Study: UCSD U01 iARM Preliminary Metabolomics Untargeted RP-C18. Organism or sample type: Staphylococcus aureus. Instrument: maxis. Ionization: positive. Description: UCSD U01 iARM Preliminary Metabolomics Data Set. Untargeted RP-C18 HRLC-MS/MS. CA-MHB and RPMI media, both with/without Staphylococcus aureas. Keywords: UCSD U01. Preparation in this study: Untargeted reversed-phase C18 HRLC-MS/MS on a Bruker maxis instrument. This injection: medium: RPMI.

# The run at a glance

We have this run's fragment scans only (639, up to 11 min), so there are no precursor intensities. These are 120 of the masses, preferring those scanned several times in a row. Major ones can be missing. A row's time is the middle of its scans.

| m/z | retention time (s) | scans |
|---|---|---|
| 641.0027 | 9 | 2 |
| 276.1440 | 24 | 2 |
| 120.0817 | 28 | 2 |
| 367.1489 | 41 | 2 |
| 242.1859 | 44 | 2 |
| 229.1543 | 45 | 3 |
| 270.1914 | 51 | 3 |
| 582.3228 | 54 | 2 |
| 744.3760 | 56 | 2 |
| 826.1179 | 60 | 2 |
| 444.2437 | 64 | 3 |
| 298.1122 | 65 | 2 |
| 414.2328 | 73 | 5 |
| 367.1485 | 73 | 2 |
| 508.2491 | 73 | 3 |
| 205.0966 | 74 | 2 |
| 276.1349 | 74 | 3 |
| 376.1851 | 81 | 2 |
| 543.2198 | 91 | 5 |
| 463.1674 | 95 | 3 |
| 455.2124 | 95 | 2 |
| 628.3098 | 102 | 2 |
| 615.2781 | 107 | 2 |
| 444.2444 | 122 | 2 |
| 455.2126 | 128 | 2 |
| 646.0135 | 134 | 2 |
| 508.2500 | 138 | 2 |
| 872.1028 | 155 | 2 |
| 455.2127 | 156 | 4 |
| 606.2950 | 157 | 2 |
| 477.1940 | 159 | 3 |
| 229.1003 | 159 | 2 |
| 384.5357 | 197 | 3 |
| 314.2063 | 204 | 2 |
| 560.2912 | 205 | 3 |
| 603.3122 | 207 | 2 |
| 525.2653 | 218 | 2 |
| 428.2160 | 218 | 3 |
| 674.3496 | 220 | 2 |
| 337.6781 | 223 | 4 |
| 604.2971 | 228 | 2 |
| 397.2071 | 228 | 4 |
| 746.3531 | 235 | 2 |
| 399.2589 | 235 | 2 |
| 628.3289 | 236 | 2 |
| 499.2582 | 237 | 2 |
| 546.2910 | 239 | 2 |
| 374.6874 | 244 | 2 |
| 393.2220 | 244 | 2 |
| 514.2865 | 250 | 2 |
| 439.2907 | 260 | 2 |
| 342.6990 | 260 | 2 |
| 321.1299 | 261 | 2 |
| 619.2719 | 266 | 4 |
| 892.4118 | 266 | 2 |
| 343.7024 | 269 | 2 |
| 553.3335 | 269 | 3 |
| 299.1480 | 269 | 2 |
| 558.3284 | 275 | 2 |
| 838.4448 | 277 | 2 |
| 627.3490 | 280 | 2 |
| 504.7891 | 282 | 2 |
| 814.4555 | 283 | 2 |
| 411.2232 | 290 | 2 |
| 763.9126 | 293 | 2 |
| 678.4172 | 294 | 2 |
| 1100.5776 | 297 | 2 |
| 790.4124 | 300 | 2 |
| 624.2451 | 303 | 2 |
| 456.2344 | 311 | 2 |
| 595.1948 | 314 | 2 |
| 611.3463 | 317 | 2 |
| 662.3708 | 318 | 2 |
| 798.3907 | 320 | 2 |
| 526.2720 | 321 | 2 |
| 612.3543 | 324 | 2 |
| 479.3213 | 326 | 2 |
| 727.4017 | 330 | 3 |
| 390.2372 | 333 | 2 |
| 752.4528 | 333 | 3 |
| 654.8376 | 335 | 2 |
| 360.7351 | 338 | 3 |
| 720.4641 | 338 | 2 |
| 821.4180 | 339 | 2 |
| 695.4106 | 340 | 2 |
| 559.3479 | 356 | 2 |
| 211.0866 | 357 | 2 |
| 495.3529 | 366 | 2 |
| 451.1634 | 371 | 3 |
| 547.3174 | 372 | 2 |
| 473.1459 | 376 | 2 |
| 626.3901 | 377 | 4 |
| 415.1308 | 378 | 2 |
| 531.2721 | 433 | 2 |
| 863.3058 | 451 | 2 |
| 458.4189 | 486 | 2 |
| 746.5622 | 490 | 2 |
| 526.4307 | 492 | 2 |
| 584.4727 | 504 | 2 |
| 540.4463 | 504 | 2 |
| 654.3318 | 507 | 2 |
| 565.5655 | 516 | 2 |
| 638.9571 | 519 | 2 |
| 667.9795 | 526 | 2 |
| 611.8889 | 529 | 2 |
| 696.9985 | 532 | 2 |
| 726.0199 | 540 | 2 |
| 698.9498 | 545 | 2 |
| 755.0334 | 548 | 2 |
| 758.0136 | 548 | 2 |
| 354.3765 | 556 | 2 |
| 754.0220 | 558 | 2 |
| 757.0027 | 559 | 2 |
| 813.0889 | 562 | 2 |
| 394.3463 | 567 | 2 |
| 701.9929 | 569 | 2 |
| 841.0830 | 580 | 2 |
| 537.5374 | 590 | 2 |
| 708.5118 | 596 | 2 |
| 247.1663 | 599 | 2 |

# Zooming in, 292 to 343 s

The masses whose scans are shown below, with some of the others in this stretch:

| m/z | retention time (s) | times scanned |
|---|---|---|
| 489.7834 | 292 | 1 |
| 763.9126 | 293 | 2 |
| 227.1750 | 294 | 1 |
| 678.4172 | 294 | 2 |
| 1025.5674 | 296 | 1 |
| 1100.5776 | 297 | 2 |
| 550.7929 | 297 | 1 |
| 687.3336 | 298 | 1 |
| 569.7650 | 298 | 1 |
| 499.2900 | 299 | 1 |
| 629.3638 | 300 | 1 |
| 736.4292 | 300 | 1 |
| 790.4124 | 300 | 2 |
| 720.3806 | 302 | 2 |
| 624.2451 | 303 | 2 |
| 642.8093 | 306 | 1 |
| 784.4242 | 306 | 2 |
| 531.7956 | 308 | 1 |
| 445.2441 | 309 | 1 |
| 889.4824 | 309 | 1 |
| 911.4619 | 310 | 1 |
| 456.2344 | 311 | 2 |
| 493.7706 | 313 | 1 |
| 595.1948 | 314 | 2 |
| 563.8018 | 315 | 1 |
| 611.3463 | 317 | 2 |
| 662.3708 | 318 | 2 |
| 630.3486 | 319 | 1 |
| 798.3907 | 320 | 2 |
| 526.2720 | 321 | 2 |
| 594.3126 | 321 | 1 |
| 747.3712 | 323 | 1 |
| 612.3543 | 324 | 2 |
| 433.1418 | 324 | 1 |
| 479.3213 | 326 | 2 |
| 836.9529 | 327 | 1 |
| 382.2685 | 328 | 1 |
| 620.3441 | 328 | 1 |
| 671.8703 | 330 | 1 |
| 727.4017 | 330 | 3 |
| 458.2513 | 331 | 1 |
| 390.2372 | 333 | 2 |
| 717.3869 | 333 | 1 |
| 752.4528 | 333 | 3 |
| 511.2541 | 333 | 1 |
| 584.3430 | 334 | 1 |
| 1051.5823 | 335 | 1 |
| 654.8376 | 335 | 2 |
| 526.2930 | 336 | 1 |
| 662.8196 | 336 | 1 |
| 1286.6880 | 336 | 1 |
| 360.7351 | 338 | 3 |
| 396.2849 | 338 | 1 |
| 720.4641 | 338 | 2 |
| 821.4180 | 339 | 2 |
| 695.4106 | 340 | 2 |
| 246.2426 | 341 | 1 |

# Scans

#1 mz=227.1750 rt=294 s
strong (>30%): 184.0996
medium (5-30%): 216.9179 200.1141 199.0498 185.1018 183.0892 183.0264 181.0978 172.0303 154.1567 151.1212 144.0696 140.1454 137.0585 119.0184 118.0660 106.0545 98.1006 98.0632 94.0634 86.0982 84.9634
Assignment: Low-mass fragments fit 140.1454 C9H18N+, 86.0982 C5H12N+.

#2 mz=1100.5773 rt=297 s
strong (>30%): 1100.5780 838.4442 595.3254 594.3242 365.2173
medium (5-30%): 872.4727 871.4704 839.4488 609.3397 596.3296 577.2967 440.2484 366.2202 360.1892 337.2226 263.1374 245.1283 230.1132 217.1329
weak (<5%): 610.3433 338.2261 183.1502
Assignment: Composition C55H78N11O13+; not identified further.
Peak assignments: 183.1502 = C10H19N2O+; 1100.5780 = C55H78N11O13+ precursor

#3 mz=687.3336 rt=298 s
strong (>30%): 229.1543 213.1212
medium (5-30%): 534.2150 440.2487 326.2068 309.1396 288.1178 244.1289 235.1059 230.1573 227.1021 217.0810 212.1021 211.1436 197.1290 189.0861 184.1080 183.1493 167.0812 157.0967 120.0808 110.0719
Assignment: Unknown.

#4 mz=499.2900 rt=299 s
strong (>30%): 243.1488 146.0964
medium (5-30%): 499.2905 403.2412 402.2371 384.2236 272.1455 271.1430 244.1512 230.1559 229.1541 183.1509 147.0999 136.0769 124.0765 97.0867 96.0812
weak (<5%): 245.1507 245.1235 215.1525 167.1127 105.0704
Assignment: C27H39N4O5+; most likely C27H38N4O5 as [M+H]+. No structure assigned.
Peak assignments: 96.0812 = C6H10N+; 105.0704 = C8H9+; 124.0765 = C7H10NO+; 136.0769 = C8H10NO+; 146.0964 = C10H12N+; 183.1509 = C10H19N2O+; 229.1541 = C11H21N2O3+; 245.1235 = C9H17N4O4+; 402.2371 = C22H32N3O4+ loss of C5H7NO; 499.2905 = C27H39N4O5+ precursor

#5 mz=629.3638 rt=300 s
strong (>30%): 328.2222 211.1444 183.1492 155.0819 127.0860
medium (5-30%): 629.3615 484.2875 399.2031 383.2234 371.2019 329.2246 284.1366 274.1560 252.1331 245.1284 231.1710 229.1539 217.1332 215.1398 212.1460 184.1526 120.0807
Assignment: [M+H]+ of C32H48N6O7; a weak lead is CCC(C)C(NC(=O)C1CCCN1C(=O)C(Cc1ccccc1)NC(=O)C1CCCN1C(=O)CN)C(=O)NC(C(=O)O)C(C)C or something close to it. Likely class: Polypeptides.
Peak assignments: 120.0807 = C8H10N+; 127.0860 = C6H11N2O+; 155.0819 = C7H11N2O2+; 183.1492 = C10H19N2O+; 211.1444 = C11H19N2O2+; 215.1398 = C10H19N2O3+; 217.1332 = C13H17N2O+; 229.1539 = C11H21N2O3+; 231.1710 = C11H23N2O3+; 245.1284 = C14H17N2O2+; 274.1560 = C15H20N3O2+; 284.1366 = C11H18N5O4+; 484.2875 = C27H38N3O5+ loss of C5H11N3O2; 629.3615 = C32H49N6O7+ precursor
Structure candidates for C32H48N6O7 [M+H]+, most likely first: CCC(C)C(NC(=O)C1CCCN1C(=O)C(Cc1ccccc1)NC(=O)C1CCCN1C(=O)CN)C(=O)NC(C(=O)O)C(C)C, p=42%; CC(C)CC(NC(=O)C1CCCN1C(=O)C(Cc1ccccc1)NC(=O)C1CCCN1C(=O)CN)C(=O)NC(C(=O)O)C(C)C (in silico), p=7%; not listed, p=51%

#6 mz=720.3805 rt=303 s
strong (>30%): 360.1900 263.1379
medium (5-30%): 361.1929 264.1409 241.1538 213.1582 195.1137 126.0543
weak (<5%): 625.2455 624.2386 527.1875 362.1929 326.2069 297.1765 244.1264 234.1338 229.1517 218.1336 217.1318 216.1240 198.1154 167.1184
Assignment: Ion formula probably C35H54N5O11+.
Peak assignments: 195.1137 = C10H15N2O2+

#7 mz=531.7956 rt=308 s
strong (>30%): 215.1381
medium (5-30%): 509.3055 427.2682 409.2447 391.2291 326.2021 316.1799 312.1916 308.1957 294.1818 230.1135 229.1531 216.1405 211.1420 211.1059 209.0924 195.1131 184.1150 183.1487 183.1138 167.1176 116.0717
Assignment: Low-mass fragments fit 116.0717 C5H10NO2+.

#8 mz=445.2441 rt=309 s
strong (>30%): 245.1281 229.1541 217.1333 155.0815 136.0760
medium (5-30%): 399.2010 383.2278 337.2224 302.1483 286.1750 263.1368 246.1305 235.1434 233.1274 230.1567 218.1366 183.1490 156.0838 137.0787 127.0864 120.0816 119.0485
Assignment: Mass differences fit C2H6O to 399.2010. Low-mass fragments fit 120.0816 C8H10N+. Candidate ion formulas, none certain: C23H33N4O5+, score 0.09.

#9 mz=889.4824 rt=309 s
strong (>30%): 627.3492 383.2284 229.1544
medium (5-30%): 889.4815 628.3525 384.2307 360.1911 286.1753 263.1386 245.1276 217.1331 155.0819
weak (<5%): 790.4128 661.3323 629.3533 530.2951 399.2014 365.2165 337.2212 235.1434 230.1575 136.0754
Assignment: [M+H]+ of C46H64N8O10; a weak lead is CCC(C)C(NC(=O)C1CCCN1C(=O)CNC(=O)C1CCCN1C(=O)C(Cc1ccccc1)NC(=O)C1CCCN1C(=O)C(Cc1ccc(O)cc1)NC(=O)C(N)C(C)C)C(=O)O or something close to it.
Peak assignments: 155.0819 = C7H11N2O2+; 217.1331 = C13H17N2O+; 889.4815 = C46H65N8O10+ precursor
Structure candidates for C46H64N8O10 [M+H]+, most likely first: CCC(C)C(NC(=O)C1CCCN1C(=O)CNC(=O)C1CCCN1C(=O)C(Cc1ccccc1)NC(=O)C1CCCN1C(=O)C(Cc1ccc(O)cc1)NC(=O)C(N)C(C)C)C(=O)O, p=38%; not listed, p=62%

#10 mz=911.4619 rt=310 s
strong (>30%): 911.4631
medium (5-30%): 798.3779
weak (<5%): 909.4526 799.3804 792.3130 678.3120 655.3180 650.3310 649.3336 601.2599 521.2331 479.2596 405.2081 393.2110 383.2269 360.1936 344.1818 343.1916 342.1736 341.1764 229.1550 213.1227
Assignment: Comes out with scan 9, and the two masses fit one molecule, C46H64N8O10, as [M+H]+ there and [M+Na]+ here. [M+Na]+ of C46H64N8O10; a weak lead is CCC(C)C(NC(=O)C1CCCN1C(=O)CNC(=O)C1CCCN1C(=O)C(Cc1ccccc1)NC(=O)C1CCCN1C(=O)C(Cc1ccc(O)cc1)NC(=O)C(N)C(C)C)C(=O)O or something close to it. Likely class: Carboxylic acids and derivatives. Another ion of the same compound would help confirm this.

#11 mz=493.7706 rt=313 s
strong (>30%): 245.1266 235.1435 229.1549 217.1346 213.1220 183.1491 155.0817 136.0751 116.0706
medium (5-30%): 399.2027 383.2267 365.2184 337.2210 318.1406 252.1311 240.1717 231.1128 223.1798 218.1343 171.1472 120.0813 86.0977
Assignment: Low-mass fragments fit 116.0706 C5H10NO2+, 86.0977 C5H12N+.

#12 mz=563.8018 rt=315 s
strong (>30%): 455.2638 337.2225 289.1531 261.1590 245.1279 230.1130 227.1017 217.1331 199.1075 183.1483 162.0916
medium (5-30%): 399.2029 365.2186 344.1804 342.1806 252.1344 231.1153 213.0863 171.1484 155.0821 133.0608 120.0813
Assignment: Unknown.

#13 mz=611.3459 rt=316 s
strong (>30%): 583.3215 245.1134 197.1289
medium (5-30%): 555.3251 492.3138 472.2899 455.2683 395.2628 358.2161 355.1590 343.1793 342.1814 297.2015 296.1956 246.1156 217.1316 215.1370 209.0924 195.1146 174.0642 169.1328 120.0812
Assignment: Mass differences fit C2H4 to 583.3215.

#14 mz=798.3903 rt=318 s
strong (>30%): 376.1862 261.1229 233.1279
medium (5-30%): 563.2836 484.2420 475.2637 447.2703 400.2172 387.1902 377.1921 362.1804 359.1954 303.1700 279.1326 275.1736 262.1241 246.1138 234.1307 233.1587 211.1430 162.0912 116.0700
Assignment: C40H56N5O12+; most likely C40H55N5O12 as [M+H]+. No structure assigned.
Peak assignments: 116.0700 = C5H10NO2+; 162.0912 = C10H12NO+; 246.1138 = C14H16NO3+
Structure candidates for C40H55N5O12 [M+H]+, most likely first: CC(C)CC(NC(=O)C(Cc1ccccc1)NCC(=O)C(O)C(O)C(O)CO)C(=O)N1CCCC1C(=O)NC(Cc1ccc(O)cc1)C(=O)N1CCCC1C(=O)O (in silico), p=11%; not listed, p=89%

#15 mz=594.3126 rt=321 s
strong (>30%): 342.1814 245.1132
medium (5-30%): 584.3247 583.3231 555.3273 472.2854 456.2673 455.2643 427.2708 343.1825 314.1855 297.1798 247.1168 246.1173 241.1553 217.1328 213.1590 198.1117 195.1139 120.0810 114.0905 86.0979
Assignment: Low-mass fragments fit 86.0979 C5H12N+.

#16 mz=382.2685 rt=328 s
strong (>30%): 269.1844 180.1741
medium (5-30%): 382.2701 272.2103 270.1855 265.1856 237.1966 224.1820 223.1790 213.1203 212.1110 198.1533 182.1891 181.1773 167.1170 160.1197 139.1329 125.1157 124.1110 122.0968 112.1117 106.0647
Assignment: Low-mass fragments fit 112.1117 C7H14N+. Candidate ion formulas, none certain: C20H36N3O4+, score 0.18.

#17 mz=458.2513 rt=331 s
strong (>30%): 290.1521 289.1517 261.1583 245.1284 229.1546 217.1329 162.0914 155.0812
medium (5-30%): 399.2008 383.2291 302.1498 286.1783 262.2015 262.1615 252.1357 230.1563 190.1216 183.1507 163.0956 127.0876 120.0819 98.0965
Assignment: Low-mass fragments fit 98.0965 C6H12N+.

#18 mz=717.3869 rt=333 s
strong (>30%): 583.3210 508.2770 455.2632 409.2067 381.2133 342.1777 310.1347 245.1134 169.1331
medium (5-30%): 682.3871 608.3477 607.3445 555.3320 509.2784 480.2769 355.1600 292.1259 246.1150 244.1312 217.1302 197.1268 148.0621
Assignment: Mass differences fit C6H10O5 to 555.3320.

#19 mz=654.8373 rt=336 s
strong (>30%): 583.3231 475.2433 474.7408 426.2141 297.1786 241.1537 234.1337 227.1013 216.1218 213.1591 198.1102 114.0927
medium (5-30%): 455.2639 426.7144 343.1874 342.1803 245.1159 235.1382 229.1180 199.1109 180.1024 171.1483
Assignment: Unknown.

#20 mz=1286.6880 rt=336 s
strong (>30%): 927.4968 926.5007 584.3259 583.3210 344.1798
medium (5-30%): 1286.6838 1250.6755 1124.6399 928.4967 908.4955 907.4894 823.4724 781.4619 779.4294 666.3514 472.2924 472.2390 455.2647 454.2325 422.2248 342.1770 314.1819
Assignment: Mass differences fit 2 H2O to 1250.6755, C6H10O5 to 1124.6399.

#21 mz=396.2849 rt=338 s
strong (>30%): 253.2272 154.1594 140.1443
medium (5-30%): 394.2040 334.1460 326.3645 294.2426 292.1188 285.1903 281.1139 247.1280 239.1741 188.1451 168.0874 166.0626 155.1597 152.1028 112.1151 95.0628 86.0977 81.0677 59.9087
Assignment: Ion formula probably C21H38N3O4+.
Peak assignments: 86.0977 = C5H12N+; 140.1443 = C9H18N+; 152.1028 = C4H14N3O3+; 154.1594 = C10H20N+; 166.0626 = C7H8N3O2+; 188.1451 = C13H18N+; 239.1741 = C13H23N2O2+ loss of C8H15NO2; 253.2272 = C15H29N2O+ loss of C6H9NO3

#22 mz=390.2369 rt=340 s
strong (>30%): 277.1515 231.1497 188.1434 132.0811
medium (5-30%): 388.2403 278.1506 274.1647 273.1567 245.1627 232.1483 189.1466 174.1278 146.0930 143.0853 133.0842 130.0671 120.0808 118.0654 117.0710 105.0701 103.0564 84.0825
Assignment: Ion formula probably C21H32N3O4+.
Peak assignments: 84.0825 = C5H10N+; 103.0564 = C8H7+; 105.0701 = C8H9+; 117.0710 = C9H9+; 118.0654 = C8H8N+; 120.0808 = C8H10N+; 130.0671 = C9H8N+; 132.0811 = C9H10N+; 143.0853 = C11H11+; 146.0930 = C5H12N3O2+; 174.1278 = C12H16N+; 188.1434 = C13H18N+; 231.1497 = C14H19N2O+ loss of C7H13NO3; 278.1506 = C14H20N3O3+ loss of C7H12O

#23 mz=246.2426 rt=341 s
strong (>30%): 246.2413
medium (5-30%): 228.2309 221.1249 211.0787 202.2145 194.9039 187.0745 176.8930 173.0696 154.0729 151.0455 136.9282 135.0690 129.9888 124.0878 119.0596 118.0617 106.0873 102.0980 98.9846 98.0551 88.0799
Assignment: Ion formula probably C14H32NO2+.

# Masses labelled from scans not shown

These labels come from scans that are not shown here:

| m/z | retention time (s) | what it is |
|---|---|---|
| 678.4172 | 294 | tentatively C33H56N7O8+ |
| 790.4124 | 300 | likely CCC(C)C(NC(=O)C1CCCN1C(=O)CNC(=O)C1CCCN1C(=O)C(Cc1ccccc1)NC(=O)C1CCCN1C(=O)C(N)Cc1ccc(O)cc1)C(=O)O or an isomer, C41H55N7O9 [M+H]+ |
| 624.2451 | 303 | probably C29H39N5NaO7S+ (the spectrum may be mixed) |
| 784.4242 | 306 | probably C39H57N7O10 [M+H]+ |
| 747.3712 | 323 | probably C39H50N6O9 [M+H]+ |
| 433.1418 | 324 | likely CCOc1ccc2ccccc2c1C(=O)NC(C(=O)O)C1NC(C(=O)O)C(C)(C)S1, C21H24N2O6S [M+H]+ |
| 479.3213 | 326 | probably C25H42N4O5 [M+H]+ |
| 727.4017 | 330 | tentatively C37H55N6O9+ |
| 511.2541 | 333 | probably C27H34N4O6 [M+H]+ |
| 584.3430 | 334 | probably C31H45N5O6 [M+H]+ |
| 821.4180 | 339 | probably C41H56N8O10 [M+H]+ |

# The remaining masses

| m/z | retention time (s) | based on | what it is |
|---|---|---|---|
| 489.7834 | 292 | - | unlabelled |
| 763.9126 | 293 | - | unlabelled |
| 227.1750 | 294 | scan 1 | unlabelled |
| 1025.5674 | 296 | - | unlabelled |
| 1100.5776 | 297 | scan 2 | C55H78N11O13+ |
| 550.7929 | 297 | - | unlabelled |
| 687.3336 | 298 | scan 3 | unlabelled |
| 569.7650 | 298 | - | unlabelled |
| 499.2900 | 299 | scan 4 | probably C27H38N4O5 [M+H]+ |
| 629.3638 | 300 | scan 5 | tentatively CCC(C)C(NC(=O)C1CCCN1C(=O)C(Cc1ccccc1)NC(=O)C1CCCN1C(=O)CN)C(=O)NC(C(=O)O)C(C)C or an isomer, C32H48N6O7 [M+H]+ |
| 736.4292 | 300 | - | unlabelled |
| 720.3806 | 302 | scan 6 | tentatively C35H54N5O11+ |
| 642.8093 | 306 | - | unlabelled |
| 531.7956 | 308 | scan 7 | unlabelled |
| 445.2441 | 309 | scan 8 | unlabelled |
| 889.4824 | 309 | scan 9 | tentatively CCC(C)C(NC(=O)C1CCCN1C(=O)CNC(=O)C1CCCN1C(=O)C(Cc1ccccc1)NC(=O)C1CCCN1C(=O)C(Cc1ccc(O)cc1)NC(=O)C(N)C(C)C)C(=O)O or an isomer, C46H64N8O10 [M+H]+ |
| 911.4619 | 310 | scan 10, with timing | probably [M+Na]+ of the molecule that gives 889.4824 (C46H64N8O10) |
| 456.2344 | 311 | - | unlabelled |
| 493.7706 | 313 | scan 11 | unlabelled |
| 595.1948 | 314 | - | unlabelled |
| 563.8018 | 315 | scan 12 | unlabelled |
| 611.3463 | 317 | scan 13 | unlabelled |
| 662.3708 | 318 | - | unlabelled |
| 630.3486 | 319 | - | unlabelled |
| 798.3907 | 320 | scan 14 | probably C40H55N5O12 [M+H]+ |
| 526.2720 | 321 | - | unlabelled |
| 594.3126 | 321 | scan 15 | unlabelled |
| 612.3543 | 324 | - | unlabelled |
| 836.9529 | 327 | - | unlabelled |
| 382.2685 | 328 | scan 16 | unlabelled |
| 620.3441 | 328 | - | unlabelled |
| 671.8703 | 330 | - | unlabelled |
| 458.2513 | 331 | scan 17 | unlabelled |
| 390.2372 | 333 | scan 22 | tentatively C21H32N3O4+ |
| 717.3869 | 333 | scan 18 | unlabelled |
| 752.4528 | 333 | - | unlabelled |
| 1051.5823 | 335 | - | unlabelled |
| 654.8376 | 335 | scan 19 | unlabelled |
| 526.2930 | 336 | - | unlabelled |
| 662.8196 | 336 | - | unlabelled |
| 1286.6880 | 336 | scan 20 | unlabelled |
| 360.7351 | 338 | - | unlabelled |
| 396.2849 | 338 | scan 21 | tentatively C21H38N3O4+ |
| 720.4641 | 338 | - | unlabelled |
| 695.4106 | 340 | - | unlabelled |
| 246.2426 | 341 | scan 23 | tentatively C14H32NO2+ |

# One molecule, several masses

- At 309 s, 2 masses probably come from one molecule, tentatively CCC(C)C(NC(=O)C1CCCN1C(=O)CNC(=O)C1CCCN1C(=O)C(Cc1ccccc1)NC(=O)C1CCCN1C(=O)C(Cc1ccc(O)cc1)NC(=O)C(N)C(C)C)C(=O)O or an isomer (C46H64N8O10): 889.4824 [M+H]+ and 911.4619 [M+Na]+.